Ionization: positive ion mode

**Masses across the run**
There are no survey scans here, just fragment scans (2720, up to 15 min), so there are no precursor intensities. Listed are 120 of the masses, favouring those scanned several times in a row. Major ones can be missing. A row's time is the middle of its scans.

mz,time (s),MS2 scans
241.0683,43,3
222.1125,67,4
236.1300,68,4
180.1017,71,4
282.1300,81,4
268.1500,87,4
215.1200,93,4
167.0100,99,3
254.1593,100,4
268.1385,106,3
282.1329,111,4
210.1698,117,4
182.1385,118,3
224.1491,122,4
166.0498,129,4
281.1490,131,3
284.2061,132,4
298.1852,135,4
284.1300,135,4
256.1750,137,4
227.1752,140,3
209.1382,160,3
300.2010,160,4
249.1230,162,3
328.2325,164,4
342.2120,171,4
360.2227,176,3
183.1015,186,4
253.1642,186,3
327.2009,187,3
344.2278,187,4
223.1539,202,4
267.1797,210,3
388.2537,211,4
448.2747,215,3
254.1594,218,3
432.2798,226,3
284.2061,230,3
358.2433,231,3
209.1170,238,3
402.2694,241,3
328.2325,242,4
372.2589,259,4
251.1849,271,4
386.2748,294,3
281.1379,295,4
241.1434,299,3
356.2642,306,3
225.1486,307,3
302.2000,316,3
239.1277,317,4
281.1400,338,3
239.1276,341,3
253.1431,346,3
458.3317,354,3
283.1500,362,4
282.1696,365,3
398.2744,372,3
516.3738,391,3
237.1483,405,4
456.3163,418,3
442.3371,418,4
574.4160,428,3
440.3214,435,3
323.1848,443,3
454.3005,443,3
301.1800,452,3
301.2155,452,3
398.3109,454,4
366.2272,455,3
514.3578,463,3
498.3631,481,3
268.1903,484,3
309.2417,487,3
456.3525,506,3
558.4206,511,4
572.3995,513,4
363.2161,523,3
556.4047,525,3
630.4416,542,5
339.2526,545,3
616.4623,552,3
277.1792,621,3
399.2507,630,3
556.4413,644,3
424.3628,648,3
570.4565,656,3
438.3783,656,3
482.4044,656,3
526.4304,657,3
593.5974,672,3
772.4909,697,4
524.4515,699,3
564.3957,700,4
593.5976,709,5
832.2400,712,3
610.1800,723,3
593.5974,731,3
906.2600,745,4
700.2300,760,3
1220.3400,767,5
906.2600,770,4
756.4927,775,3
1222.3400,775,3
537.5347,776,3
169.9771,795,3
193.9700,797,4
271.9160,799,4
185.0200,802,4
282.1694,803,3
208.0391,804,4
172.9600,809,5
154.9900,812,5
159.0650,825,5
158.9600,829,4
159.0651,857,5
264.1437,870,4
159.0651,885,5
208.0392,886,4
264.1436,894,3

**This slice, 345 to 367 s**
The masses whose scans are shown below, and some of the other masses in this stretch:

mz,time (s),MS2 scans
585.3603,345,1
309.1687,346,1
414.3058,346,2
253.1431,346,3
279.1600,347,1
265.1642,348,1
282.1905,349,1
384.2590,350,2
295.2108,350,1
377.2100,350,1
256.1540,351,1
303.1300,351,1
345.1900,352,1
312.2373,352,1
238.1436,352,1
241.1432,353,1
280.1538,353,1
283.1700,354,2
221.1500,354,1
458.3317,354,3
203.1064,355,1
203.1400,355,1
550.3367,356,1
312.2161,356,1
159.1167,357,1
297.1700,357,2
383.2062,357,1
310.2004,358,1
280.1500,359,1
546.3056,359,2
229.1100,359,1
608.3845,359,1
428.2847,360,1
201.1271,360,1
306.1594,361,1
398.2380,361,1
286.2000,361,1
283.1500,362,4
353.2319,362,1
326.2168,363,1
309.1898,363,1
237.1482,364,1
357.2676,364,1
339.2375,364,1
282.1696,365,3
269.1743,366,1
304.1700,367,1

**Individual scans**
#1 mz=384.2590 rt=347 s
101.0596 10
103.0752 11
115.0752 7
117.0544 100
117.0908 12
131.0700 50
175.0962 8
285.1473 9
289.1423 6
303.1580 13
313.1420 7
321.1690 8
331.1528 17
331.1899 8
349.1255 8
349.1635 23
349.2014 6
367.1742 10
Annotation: Likely formula C17H34O8 ([M+NH4]+, ion C17H38NO8+). A better scan would help confirm this. Estimated probability 0.87.
Ranked candidates for C17H34O8 [M+NH4]+:
- CCCCOC(=O)CCOCCOCCOCCOCCOCCO: 11%
- other: 89%
Peak formulas, by exact mass:
- 175.0962 = C8H15O4+
- 131.0700 = C6H11O3+
- 117.0908 = C6H13O2+
- 117.0544 = C5H9O3+
- 115.0752 = C6H11O2+
- 103.0752 = C5H11O2+
- 101.0596 = C5H9O2+

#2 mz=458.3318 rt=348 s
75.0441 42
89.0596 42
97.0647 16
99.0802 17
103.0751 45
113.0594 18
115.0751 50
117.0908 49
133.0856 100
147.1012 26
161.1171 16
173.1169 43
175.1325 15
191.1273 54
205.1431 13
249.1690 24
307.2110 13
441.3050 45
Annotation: Likely formula C21H44O9 ([M+NH4]+, ion C21H48NO9+). Estimated probability 0.91.
Peak formulas, by exact mass:
- 441.3050 = C21H45O9+ (NH3 lost)
- 249.1690 = C12H25O5+
- 205.1431 = C10H21O4+
- 191.1273 = C9H19O4+
- 175.1325 = C9H19O3+
- 173.1169 = C9H17O3+
- 161.1171 = C8H17O3+
- 147.1012 = C7H15O3+
- 117.0908 = C6H13O2+
- 115.0751 = C6H11O2+
- 113.0594 = C6H9O2+
- 103.0751 = C5H11O2+
- 99.0802 = C6H11O+
- 97.0647 = C6H9O+
- 89.0596 = C4H9O2+
- 75.0441 = C3H7O2+

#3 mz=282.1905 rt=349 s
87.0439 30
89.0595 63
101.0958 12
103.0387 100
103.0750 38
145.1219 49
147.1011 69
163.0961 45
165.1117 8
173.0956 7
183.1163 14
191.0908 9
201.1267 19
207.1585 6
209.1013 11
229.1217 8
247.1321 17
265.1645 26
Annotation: [M+NH4]+ of C12H24O6; best candidate, uncertain: 2-[2-[2-(2-butoxyethoxy)ethoxy]ethoxy]acetic acid, CCCCOCCOCCOCCOCC(=O)O. Estimated probability 0.51. Class: Carboxylic acids and derivatives.
Ranked candidates for C12H24O6 [M+NH4]+:
- 2-[2-[2-(2-butoxyethoxy)ethoxy]ethoxy]acetic acid, CCCCOCCOCCOCCOCC(=O)O: 51%
- other: 49%
Peak formulas, by exact mass:
- 265.1645 = C12H25O6+ (NH3 lost)
- 209.1013 = C8H17O6+ (C4H11N lost)
- 207.1585 = C10H23O4+ (C2H5NO2 lost)
- 165.1117 = C7H17O4+
- 163.0961 = C7H15O4+
- 147.1011 = C7H15O3+
- 145.1219 = C8H17O2+
- 103.0750 = C5H11O2+
- 103.0387 = C4H7O3+
- 101.0958 = C6H13O+
- 89.0595 = C4H9O2+
- 87.0439 = C4H7O2+

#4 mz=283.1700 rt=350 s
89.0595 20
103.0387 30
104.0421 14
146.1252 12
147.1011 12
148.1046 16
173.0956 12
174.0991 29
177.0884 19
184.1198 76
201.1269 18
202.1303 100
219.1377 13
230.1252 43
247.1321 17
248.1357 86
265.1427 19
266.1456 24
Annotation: Small ions: 147.1011 C7H15O3+, 89.0595 C4H9O2+. Possible markers: 89.0595 (polyethylene glycol unit).

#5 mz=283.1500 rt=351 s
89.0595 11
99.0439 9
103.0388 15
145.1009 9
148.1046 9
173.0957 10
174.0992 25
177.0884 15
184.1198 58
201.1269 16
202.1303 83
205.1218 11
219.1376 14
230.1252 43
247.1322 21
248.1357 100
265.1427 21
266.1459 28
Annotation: Tentative formulas, best first: C10H23N2O7+ 0.70. Top candidate: [M+H]+ of C10H22N2O7. If C10H23N2O7+: fragment formulas: 103.0388 C4H7O3+, 99.0439 C5H7O2+, 89.0595 C4H9O2+.

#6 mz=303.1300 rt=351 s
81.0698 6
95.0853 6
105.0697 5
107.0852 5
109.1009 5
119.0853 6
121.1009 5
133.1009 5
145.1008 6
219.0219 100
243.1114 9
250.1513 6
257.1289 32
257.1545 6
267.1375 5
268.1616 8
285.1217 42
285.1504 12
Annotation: Small ions: 119.0853 C9H11+, 109.1009 C8H13+, 107.0852 C8H11+, 105.0697 C8H9+, 95.0853 C7H11+, 81.0698 C6H9+.

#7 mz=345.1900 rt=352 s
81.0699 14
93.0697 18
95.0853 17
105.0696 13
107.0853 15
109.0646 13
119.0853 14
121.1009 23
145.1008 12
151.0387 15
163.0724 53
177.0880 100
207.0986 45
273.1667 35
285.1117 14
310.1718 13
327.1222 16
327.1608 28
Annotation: Small ions: 119.0853 C9H11+, 109.0646 C7H9O+, 107.0853 C8H11+, 105.0696 C8H9+, 95.0853 C7H11+, 93.0697 C7H9+, 81.0699 C6H9+.

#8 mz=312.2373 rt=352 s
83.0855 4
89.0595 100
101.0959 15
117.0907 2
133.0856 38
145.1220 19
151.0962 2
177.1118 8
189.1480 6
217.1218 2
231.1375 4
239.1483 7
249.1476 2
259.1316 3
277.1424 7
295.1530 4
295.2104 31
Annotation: [M+NH4]+ of C14H30O6; best candidate, uncertain: 2-[2-[2-[2-(2-butoxyethoxy)ethoxy]ethoxy]ethoxy]ethanol, CCCCOCCOCCOCCOCCOCCO. Estimated probability 0.63.
Ranked candidates for C14H30O6 [M+NH4]+:
- 2-[2-[2-[2-(2-butoxyethoxy)ethoxy]ethoxy]ethoxy]ethanol, CCCCOCCOCCOCCOCCOCCO: 63%
- other: 37%
Peak formulas, by exact mass:
- 295.2104 = C14H31O6+ (NH3 lost)
- 239.1483 = C10H23O6+ (C4H11N lost)
- 145.1220 = C8H17O2+
- 101.0959 = C6H13O+
- 89.0595 = C4H9O2+
- 83.0855 = C6H11+

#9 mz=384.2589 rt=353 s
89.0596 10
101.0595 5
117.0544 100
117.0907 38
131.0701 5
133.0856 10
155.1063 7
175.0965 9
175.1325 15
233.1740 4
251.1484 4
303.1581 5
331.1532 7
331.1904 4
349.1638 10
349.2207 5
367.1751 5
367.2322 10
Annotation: Likely formula C17H34O8 ([M+NH4]+, ion C17H38NO8+). Estimated probability 0.97. Class: Carboxylic acids and derivatives.
Peak formulas, by exact mass:
- 367.2322 = C17H35O8+ (NH3 lost)
- 349.2207 = C17H33O7+ (H2O + NH3 lost)
- 233.1740 = C12H25O4+
- 175.1325 = C9H19O3+
- 175.0965 = C8H15O4+
- 155.1063 = C9H15O2+
- 131.0701 = C6H11O3+
- 117.0907 = C6H13O2+
- 117.0544 = C5H9O3+
- 101.0595 = C5H9O2+
- 89.0596 = C4H9O2+

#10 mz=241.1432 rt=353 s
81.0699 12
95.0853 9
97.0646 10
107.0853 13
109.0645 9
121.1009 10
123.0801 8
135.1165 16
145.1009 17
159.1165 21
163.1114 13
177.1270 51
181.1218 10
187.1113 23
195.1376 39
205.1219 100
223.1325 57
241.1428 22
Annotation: Ion formula C13H21O4+; adduct and structure open. Estimated probability 1.00.
Peak formulas, by exact mass:
- 241.1428 = C13H21O4+ precursor
- 223.1325 = C13H19O3+ (H2O lost)
- 205.1219 = C13H17O2+ (2 H2O lost)
- 195.1376 = C12H19O2+ (CH2O2 lost)
- 187.1113 = C13H15O+ (3 H2O lost)
- 181.1218 = C11H17O2+ (C2H4O2 lost)
- 177.1270 = C12H17O+ (CH2O2 + H2O lost)
- 163.1114 = C11H15O+ (C2H6O3 lost)
- 135.1165 = C10H15+
- 123.0801 = C8H11O+
- 109.0645 = C7H9O+
- 107.0853 = C8H11+
- 97.0646 = C6H9O+
- 95.0853 = C7H11+
- 81.0699 = C6H9+

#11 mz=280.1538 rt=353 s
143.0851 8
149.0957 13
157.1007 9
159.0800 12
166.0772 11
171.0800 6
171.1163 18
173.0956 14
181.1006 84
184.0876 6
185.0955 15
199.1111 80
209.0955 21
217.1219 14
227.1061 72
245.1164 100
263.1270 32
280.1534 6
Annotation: Ion formula C15H22NO4+; adduct and structure open. Estimated probability 1.00.
Peak formulas, by exact mass:
- 280.1534 = C15H22NO4+ precursor
- 263.1270 = C15H19O4+ (NH3 lost)
- 245.1164 = C15H17O3+ (H2O + NH3 lost)
- 227.1061 = C15H15O2+ (2 H2O + NH3 lost)
- 217.1219 = C14H17O2+ (CH5NO2 lost)
- 209.0955 = C15H13O+
- 199.1111 = C14H15O+
- 185.0955 = C13H13O+
- 181.1006 = C14H13+
- 173.0956 = C12H13O+
- 171.1163 = C13H15+
- 171.0800 = C12H11O+
- 166.0772 = C13H10+•
- 159.0800 = C11H11O+
- 157.1007 = C12H13+
- 149.0957 = C10H13O+
- 143.0851 = C11H11+

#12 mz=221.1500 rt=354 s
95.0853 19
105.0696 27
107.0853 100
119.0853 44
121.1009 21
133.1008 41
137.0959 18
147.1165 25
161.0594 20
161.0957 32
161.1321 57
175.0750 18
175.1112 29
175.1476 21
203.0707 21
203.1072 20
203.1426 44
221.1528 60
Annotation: Small ions: 147.1165 C11H15+, 95.0853 C7H11+.

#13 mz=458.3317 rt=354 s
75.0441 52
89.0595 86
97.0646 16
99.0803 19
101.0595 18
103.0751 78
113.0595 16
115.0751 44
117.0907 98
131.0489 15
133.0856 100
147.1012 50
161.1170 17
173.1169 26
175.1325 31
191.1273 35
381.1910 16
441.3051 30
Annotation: Likely formula C21H44O9 ([M+NH4]+, ion C21H48NO9+). Estimated probability 0.94.
Peak formulas, by exact mass:
- 441.3051 = C21H45O9+ (NH3 lost)
- 191.1273 = C9H19O4+
- 175.1325 = C9H19O3+
- 173.1169 = C9H17O3+
- 161.1170 = C8H17O3+
- 147.1012 = C7H15O3+
- 131.0489 = C9H7O+
- 117.0907 = C6H13O2+
- 115.0751 = C6H11O2+
- 113.0595 = C6H9O2+
- 103.0751 = C5H11O2+
- 101.0595 = C5H9O2+
- 99.0803 = C6H11O+
- 97.0646 = C6H9O+
- 89.0595 = C4H9O2+
- 75.0441 = C3H7O2+

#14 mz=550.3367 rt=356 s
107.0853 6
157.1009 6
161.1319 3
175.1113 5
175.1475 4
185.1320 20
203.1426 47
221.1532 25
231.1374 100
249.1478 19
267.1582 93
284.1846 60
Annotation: Tentative formulas, best first: C30H48NO8+ 0.88. If C30H48NO8+: fragment formulas: 284.1846 C15H26NO4+, 267.1582 C15H23O4+, 249.1478 C15H21O3+, 231.1374 C15H19O2+, 221.1532 C14H21O2+, 203.1426 C14H19O+, 185.1320 C14H17+, 175.1113 C12H15O+, 157.1009 C12H13+, 107.0853 C8H11+.

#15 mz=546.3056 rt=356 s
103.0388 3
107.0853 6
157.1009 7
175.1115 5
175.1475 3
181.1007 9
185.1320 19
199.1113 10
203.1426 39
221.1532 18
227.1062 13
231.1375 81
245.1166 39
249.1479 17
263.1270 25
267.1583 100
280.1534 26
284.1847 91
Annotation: Tentative formulas, best first: C30H44NO8+ 0.87. If C30H44NO8+: peaks explained: 284.1847 C15H26NO4+, 280.1534 C15H22NO4+, 267.1583 C15H23O4+, 263.1270 C15H19O4+, 249.1479 C15H21O3+, 245.1166 C15H17O3+, 231.1375 C15H19O2+, 227.1062 C15H15O2+, 221.1532 C14H21O2+, 203.1426 C14H19O+, 199.1113 C14H15O+, 185.1320 C14H17+, 181.1007 C14H13+, 175.1115 C12H15O+, 157.1009 C12H13+, 107.0853 C8H11+.

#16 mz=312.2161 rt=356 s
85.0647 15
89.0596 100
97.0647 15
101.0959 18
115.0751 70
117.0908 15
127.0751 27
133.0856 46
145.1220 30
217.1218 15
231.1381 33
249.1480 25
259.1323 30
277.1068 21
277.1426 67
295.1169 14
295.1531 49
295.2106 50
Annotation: Small ions: 145.1220 C8H17O2+, 127.0751 C7H11O2+, 117.0908 C6H13O2+, 115.0751 C6H11O2+, 101.0959 C6H13O+, 97.0647 C6H9O+, 89.0596 C4H9O2+, 85.0647 C5H9O+. Possible markers: 89.0596 (polyethylene glycol unit).

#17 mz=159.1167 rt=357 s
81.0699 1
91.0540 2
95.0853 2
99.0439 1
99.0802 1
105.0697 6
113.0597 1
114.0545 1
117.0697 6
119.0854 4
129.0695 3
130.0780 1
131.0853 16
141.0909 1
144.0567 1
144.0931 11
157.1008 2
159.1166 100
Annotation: Ion formula C12H15+; adduct and structure open. Estimated probability 1.00.
Peak formulas, by exact mass:
- 144.0931 = C11H12+•
- 131.0853 = C10H11+ (C2H4 lost)
- 129.0695 = C10H9+ (C2H6 lost)
- 119.0854 = C9H11+ (C3H4 lost)
- 117.0697 = C9H9+ (C3H6 lost)
- 105.0697 = C8H9+ (C4H6 lost)
- 95.0853 = C7H11+ (C5H4 lost)
- 91.0540 = C7H7+ (C5H8 lost)
- 81.0699 = C6H9+ (C6H6 lost)

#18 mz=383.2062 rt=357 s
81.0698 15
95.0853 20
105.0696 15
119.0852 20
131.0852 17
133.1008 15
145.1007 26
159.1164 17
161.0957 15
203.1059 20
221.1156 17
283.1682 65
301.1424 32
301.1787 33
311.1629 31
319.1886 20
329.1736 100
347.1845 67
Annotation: Ion formula C20H31O7+; adduct and structure open. Estimated probability 0.98.
Peak formulas, by exact mass:
- 347.1845 = C20H27O5+ (2 H2O lost)
- 329.1736 = C20H25O4+ (3 H2O lost)
- 319.1886 = C19H27O4+ (CH2O2 + H2O lost)
- 311.1629 = C20H23O3+
- 301.1787 = C19H25O3+
- 301.1424 = C18H21O4+
- 283.1682 = C19H23O2+
- 203.1059 = C13H15O2+
- 161.0957 = C11H13O+
- 131.0852 = C10H11+
- 119.0852 = C9H11+
- 105.0696 = C8H9+
- 95.0853 = C7H11+
- 81.0698 = C6H9+

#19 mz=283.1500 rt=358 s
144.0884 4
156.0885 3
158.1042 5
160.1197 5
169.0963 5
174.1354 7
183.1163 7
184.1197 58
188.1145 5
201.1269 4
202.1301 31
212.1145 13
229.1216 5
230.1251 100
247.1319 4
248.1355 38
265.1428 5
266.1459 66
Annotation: Tentative formulas, best first: C10H23N2O7+ 0.66. Top candidate: [M+H]+ of C10H22N2O7.

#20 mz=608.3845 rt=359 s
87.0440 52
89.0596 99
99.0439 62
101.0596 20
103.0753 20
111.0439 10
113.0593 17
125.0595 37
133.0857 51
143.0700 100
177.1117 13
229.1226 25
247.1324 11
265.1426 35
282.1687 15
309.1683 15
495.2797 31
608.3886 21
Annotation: Likely formula C26H54O14 ([M+NH4]+, ion C26H58NO14+). Estimated probability 0.76.
Ranked candidates for C26H54O14 [M+NH4]+:
- HO-PEG13-OH, OCCOCCOCCOCCOCCOCCOCCOCCOCCOCCOCCOCCOCCO: 17%
- other: 83%
Peak formulas, by exact mass:
- 608.3886 = C26H58NO14+ precursor
- 495.2797 = C23H43O11+
- 309.1683 = C17H25O5+
- 282.1687 = C15H24NO4+
- 265.1426 = C15H21O4+
- 247.1324 = C15H19O3+
- 229.1226 = C15H17O2+
- 177.1117 = C8H17O4+
- 143.0700 = C7H11O3+
- 125.0595 = C7H9O2+
- 113.0593 = C6H9O2+
- 111.0439 = C6H7O2+
- 103.0753 = C5H11O2+
- 101.0596 = C5H9O2+
- 99.0439 = C5H7O2+
- 89.0596 = C4H9O2+
- 87.0440 = C4H7O2+

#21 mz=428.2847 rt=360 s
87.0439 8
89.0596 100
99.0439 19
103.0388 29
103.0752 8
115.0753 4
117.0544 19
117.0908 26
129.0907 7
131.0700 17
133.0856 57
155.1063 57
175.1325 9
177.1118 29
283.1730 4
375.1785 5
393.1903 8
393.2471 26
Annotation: Likely formula C19H38O9 ([M+NH4]+, ion C19H42NO9+). Estimated probability 0.95.
Peak formulas, by exact mass:
- 393.2471 = C19H37O8+ (H2O + NH3 lost)
- 177.1118 = C8H17O4+
- 175.1325 = C9H19O3+
- 155.1063 = C9H15O2+
- 131.0700 = C6H11O3+
- 129.0907 = C7H13O2+
- 117.0908 = C6H13O2+
- 117.0544 = C5H9O3+
- 103.0752 = C5H11O2+
- 103.0388 = C4H7O3+
- 99.0439 = C5H7O2+
- 89.0596 = C4H9O2+
- 87.0439 = C4H7O2+

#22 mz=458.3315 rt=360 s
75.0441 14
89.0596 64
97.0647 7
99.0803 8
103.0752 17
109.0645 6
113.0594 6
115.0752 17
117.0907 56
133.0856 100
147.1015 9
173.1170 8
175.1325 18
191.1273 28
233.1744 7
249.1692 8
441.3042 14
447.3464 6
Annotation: Likely formula C21H44O9 ([M+NH4]+, ion C21H48NO9+). Estimated probability 0.98.
Ranked candidates for C21H44O9 [M+NH4]+:
- CC(CO)OCC(C)OCC(C)OCC(C)OCC(C)OCCOCCOCCO (in silico): 4%
- CC(CO)OCC(C)OCC(C)OCC(C)OCC(C)OCC(C)OCC(O)CO: 3%
- OCCCOCCCOCCCOCCCOCCCOCCCOCC(O)CO (in silico): 3%
- other: 90%
Peak formulas, by exact mass:
- 441.3042 = C21H45O9+ (NH3 lost)
- 249.1692 = C12H25O5+
- 233.1744 = C12H25O4+
- 191.1273 = C9H19O4+
- 175.1325 = C9H19O3+
- 173.1170 = C9H17O3+
- 147.1015 = C7H15O3+
- 117.0907 = C6H13O2+
- 115.0752 = C6H11O2+
- 113.0594 = C6H9O2+
- 109.0645 = C7H9O+
- 103.0752 = C5H11O2+
- 99.0803 = C6H11O+
- 97.0647 = C6H9O+
- 89.0596 = C4H9O2+
- 75.0441 = C3H7O2+

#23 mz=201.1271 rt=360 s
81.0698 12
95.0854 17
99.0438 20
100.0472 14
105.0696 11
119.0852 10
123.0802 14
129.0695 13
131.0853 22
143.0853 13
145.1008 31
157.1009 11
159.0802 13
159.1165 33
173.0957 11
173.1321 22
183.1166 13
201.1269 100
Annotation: Ion formula C14H17O+; adduct and structure open. Estimated probability 1.00.
Peak formulas, by exact mass:
- 201.1269 = C14H17O+ precursor
- 183.1166 = C14H15+ (H2O lost)
- 173.1321 = C13H17+ (CO lost)
- 173.0957 = C12H13O+ (C2H4 lost)
- 159.0802 = C11H11O+ (C3H6 lost)
- 157.1009 = C12H13+ (C2H4O lost)
- 143.0853 = C11H11+ (C3H6O lost)
- 131.0853 = C10H11+ (C4H6O lost)
- 129.0695 = C10H9+ (C4H8O lost)
- 123.0802 = C8H11O+ (C6H6 lost)
- 119.0852 = C9H11+ (C5H6O lost)
- 105.0696 = C8H9+ (C6H8O lost)
- 95.0854 = C7H11+
- 81.0698 = C6H9+

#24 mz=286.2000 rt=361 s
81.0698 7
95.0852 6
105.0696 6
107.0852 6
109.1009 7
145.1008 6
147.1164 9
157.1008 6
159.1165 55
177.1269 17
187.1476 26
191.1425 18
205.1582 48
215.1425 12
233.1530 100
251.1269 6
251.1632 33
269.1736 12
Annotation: Likely formula C15H24O4 ([M+NH4]+, ion C15H28NO4+). Estimated probability 0.99. Class: Prenol lipids.
Peak formulas, by exact mass:
- 269.1736 = C15H25O4+ (NH3 lost)
- 251.1632 = C15H23O3+ (H2O + NH3 lost)
- 233.1530 = C15H21O2+ (2 H2O + NH3 lost)
- 215.1425 = C15H19O+
- 205.1582 = C14H21O+
- 191.1425 = C13H19O+
- 187.1476 = C14H19+
- 177.1269 = C12H17O+
- 157.1008 = C12H13+
- 147.1164 = C11H15+
- 109.1009 = C8H13+
- 107.0852 = C8H11+
- 105.0696 = C8H9+
- 95.0852 = C7H11+
- 81.0698 = C6H9+

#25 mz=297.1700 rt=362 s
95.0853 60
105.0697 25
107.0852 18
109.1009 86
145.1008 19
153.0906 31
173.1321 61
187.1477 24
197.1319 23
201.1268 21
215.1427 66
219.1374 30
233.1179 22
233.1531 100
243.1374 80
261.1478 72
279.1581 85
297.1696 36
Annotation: Ion formula C16H25O5+; adduct and structure open. Estimated probability 0.93.
Peak formulas, by exact mass:
- 297.1696 = C16H25O5+ precursor
- 279.1581 = C16H23O4+ (H2O lost)
- 261.1478 = C16H21O3+ (2 H2O lost)
- 243.1374 = C16H19O2+ (3 H2O lost)
- 233.1531 = C15H21O2+ (CH2O2 + H2O lost)
- 219.1374 = C14H19O2+ (C2H6O3 lost)
- 215.1427 = C15H19O+
- 201.1268 = C14H17O+
- 197.1319 = C15H17+
- 187.1477 = C14H19+
- 173.1321 = C13H17+
- 153.0906 = C9H13O2+
- 109.1009 = C8H13+
- 107.0852 = C8H11+
- 105.0697 = C8H9+
- 95.0853 = C7H11+

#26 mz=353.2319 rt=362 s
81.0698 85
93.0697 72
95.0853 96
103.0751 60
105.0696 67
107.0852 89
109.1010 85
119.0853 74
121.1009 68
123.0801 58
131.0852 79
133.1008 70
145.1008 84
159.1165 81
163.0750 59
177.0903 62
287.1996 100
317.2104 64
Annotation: Ion formula C20H33O5+; adduct and structure open. Estimated probability 1.00.
Peak formulas, by exact mass:
- 317.2104 = C20H29O3+ (2 H2O lost)
- 287.1996 = C19H27O2+
- 177.0903 = C11H13O2+
- 163.0750 = C10H11O2+
- 131.0852 = C10H11+
- 123.0801 = C8H11O+
- 119.0853 = C9H11+
- 109.1010 = C8H13+
- 107.0852 = C8H11+
- 105.0696 = C8H9+
- 103.0751 = C5H11O2+
- 95.0853 = C7H11+
- 93.0697 = C7H9+
- 81.0698 = C6H9+

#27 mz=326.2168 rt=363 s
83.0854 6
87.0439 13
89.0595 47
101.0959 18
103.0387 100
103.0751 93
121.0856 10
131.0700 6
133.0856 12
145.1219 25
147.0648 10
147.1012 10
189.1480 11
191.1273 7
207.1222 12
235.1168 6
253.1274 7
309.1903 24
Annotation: Likely formula C14H28O7 ([M+NH4]+, ion C14H32NO7+). Estimated probability 0.99.
Ranked candidates for C14H28O7 [M+NH4]+:
- 2-[2-[2-[2-(2-butoxyethoxy)ethoxy]ethoxy]ethoxy]acetic acid, CCCCOCCOCCOCCOCCOCC(=O)O: 46%
- other: 54%
Peak formulas, by exact mass:
- 309.1903 = C14H29O7+ (NH3 lost)
- 253.1274 = C10H21O7+ (C4H11N lost)
- 207.1222 = C9H19O5+
- 191.1273 = C9H19O4+
- 189.1480 = C10H21O3+
- 147.1012 = C7H15O3+
- 147.0648 = C6H11O4+
- 145.1219 = C8H17O2+
- 131.0700 = C6H11O3+
- 103.0751 = C5H11O2+
- 103.0387 = C4H7O3+
- 101.0959 = C6H13O+
- 89.0595 = C4H9O2+
- 87.0439 = C4H7O2+
- 83.0854 = C6H11+

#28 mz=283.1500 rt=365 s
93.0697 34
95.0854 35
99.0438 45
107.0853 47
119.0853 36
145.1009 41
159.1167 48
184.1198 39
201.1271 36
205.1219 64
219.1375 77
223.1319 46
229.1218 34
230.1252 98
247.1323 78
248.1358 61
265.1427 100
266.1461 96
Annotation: Small ions: 119.0853 C9H11+, 107.0853 C8H11+, 99.0438 C5H7O2+, 95.0854 C7H11+, 93.0697 C7H9+.

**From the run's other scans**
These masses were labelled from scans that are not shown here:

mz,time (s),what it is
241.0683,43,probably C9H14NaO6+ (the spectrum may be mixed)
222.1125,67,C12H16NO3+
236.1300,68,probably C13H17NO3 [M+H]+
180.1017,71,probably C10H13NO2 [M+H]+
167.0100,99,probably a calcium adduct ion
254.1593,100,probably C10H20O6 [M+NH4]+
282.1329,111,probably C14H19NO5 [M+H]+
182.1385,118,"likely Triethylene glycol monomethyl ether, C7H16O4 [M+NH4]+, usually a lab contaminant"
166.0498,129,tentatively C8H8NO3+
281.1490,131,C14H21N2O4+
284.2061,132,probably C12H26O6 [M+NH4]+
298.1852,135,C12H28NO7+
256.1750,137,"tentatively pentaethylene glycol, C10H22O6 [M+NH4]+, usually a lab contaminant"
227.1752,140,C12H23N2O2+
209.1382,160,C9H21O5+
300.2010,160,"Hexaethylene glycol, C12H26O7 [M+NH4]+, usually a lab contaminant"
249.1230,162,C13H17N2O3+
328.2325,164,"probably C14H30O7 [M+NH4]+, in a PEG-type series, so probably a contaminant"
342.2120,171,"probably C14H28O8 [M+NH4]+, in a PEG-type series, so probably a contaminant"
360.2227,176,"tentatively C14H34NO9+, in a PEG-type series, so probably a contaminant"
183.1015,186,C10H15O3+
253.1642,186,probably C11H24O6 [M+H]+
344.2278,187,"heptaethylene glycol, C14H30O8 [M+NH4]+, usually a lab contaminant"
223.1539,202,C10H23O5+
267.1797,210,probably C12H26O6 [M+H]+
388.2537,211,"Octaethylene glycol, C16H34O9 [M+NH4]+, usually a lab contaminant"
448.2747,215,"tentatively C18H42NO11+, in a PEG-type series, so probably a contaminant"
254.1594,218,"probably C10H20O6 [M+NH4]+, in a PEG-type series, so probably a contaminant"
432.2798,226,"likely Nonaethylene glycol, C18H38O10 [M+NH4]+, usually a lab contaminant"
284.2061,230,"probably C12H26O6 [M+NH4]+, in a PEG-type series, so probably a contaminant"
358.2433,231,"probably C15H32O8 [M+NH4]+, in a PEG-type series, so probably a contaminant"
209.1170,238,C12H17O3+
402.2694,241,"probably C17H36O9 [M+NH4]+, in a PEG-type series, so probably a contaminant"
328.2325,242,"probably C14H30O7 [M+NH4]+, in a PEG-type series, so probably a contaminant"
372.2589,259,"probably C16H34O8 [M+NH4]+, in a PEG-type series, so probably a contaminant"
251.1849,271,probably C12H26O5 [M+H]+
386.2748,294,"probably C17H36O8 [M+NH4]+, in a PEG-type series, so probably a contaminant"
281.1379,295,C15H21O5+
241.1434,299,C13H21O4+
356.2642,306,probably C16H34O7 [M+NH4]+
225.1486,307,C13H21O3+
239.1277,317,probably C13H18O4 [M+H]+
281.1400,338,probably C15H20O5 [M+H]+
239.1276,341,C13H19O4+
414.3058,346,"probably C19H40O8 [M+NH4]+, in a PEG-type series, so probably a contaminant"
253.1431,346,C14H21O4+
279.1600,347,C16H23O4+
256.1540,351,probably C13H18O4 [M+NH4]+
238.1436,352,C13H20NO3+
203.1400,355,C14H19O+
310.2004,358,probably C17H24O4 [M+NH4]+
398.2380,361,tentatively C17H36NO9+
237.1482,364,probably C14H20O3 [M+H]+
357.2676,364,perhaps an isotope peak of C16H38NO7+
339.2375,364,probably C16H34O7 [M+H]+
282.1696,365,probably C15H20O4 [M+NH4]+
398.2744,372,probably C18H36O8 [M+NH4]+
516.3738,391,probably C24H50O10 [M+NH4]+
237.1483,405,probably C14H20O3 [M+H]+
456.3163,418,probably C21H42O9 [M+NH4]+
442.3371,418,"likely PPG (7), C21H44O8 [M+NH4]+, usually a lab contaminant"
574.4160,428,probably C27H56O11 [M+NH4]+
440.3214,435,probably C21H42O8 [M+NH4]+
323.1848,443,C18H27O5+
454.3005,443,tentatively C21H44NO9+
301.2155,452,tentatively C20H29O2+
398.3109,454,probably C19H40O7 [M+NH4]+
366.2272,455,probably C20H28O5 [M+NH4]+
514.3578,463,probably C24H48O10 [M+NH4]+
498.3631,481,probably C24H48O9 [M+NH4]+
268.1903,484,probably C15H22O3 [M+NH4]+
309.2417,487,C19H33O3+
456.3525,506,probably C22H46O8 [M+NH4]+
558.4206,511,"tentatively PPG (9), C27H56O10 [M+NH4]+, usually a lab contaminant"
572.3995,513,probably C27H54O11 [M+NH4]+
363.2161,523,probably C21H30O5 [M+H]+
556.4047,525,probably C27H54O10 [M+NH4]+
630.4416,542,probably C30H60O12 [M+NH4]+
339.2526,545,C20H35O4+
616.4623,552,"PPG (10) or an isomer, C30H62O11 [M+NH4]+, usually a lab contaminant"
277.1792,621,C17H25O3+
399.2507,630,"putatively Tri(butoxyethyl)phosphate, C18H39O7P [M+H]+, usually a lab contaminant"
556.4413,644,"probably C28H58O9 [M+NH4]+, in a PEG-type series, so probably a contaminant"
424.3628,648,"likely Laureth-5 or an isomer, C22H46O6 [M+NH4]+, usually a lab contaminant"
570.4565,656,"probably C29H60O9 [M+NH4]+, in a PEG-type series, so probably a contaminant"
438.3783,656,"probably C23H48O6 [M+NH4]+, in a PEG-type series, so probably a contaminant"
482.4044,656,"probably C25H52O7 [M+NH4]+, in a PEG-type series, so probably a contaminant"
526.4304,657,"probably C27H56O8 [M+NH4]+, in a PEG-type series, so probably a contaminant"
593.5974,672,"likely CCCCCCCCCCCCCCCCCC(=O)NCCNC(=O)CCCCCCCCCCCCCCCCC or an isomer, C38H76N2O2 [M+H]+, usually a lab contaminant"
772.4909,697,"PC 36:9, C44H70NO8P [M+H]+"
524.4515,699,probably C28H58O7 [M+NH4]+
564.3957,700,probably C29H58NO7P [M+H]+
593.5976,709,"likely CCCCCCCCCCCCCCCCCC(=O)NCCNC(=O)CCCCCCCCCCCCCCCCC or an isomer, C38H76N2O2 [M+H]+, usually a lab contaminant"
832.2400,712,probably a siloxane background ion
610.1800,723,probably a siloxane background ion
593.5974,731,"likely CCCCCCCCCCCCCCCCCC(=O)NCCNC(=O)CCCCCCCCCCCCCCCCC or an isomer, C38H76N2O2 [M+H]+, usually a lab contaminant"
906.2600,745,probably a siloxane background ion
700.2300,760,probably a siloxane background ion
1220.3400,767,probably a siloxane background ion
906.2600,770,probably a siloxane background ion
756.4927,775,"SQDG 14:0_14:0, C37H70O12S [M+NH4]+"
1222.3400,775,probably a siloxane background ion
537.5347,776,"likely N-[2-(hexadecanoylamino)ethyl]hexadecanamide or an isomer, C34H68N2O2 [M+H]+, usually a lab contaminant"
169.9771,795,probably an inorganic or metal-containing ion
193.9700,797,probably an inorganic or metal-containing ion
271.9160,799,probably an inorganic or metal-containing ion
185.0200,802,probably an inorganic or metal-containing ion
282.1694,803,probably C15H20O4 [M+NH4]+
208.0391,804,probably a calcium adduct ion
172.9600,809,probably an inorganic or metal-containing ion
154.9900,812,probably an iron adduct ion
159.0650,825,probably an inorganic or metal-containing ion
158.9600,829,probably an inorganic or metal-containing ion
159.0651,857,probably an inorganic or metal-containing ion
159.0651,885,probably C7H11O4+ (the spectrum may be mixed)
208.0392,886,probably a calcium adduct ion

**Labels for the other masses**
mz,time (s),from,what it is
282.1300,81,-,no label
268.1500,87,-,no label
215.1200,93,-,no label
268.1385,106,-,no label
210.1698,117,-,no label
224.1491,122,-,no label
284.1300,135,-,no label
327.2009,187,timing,"probably [M+H]+ of the molecule that gives 344.2278 (heptaethylene glycol), usually a lab contaminant"
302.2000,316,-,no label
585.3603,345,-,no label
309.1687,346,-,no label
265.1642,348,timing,"probably [M+H]+ of the molecule that gives 282.1905 (C12H24O6), usually a lab contaminant"
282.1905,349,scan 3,"tentatively 2-[2-[2-(2-butoxyethoxy)ethoxy]ethoxy]acetic acid, C12H24O6 [M+NH4]+, usually a lab contaminant"
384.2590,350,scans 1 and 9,"probably C17H34O8 [M+NH4]+, in a PEG-type series, so probably a contaminant"
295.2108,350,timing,"probably [M+H]+ of the molecule that gives 312.2373 (C14H30O6), usually a lab contaminant"
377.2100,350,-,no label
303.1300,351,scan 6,no label
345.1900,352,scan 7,no label
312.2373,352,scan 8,"tentatively 2-[2-[2-[2-(2-butoxyethoxy)ethoxy]ethoxy]ethoxy]ethanol, C14H30O6 [M+NH4]+, usually a lab contaminant"
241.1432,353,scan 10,C13H21O4+
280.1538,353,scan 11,C15H22NO4+
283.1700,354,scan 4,no label
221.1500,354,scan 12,no label
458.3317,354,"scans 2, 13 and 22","probably C21H44O9 [M+NH4]+, in a PEG-type series, so probably a contaminant"
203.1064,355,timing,probably [M+H-2H2O]+ of the molecule that gives 256.1540 (C13H18O4)
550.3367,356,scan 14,no label
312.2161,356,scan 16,no label
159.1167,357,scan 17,C12H15+
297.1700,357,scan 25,C16H25O5+
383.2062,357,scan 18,C20H31O7+
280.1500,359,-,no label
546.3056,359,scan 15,no label
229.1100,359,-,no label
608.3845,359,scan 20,probably C26H54O14 [M+NH4]+
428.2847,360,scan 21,"probably C19H38O9 [M+NH4]+, in a PEG-type series, so probably a contaminant"
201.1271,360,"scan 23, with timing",probably [M+H-2H2O]+ of the molecule that gives 237.1482 (C14H20O3)
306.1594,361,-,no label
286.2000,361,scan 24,probably C15H24O4 [M+NH4]+
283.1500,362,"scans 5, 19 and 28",no label
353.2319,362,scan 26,C20H33O5+
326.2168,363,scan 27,"probably C14H28O7 [M+NH4]+, in a PEG-type series, so probably a contaminant"
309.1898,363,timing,"probably [M+H]+ of the molecule that gives 326.2168 (C14H28O7), in a PEG-type series, so probably a contaminant"
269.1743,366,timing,probably [M+H]+ of the molecule that gives 286.2000 (C15H24O4)
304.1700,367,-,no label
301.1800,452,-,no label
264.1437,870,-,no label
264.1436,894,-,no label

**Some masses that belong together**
- At 187 s, 2 masses probably come from one molecule, heptaethylene glycol (C14H30O8), usually a lab contaminant: 344.2278 [M+NH4]+ and 327.2009 [M+H]+.
- At 349 s, 2 masses probably come from one molecule, tentatively 2-[2-[2-(2-butoxyethoxy)ethoxy]ethoxy]acetic acid (C12H24O6), usually a lab contaminant: 282.1905 [M+NH4]+ and 265.1642 [M+H]+.
- At 351 s, 2 masses probably come from one molecule, C13H18O4: 256.1540 [M+NH4]+ and 203.1064 [M+H-2H2O]+.
- At 352 s, 2 masses probably come from one molecule, tentatively 2-[2-[2-[2-(2-butoxyethoxy)ethoxy]ethoxy]ethoxy]ethanol (C14H30O6), usually a lab contaminant: 312.2373 [M+NH4]+ and 295.2108 [M+H]+.
- At 361 s, 2 masses probably come from one molecule, C15H24O4: 286.2000 [M+NH4]+ and 269.1743 [M+H]+.
- At 363 s, 2 masses probably come from one molecule, C14H28O7, in a PEG-type series, so probably a contaminant: 326.2168 [M+NH4]+ and 309.1898 [M+H]+.
- At 364 s, 2 masses probably come from one molecule, C14H20O3: 237.1482 [M+H]+ and 201.1271 [M+H-2H2O]+.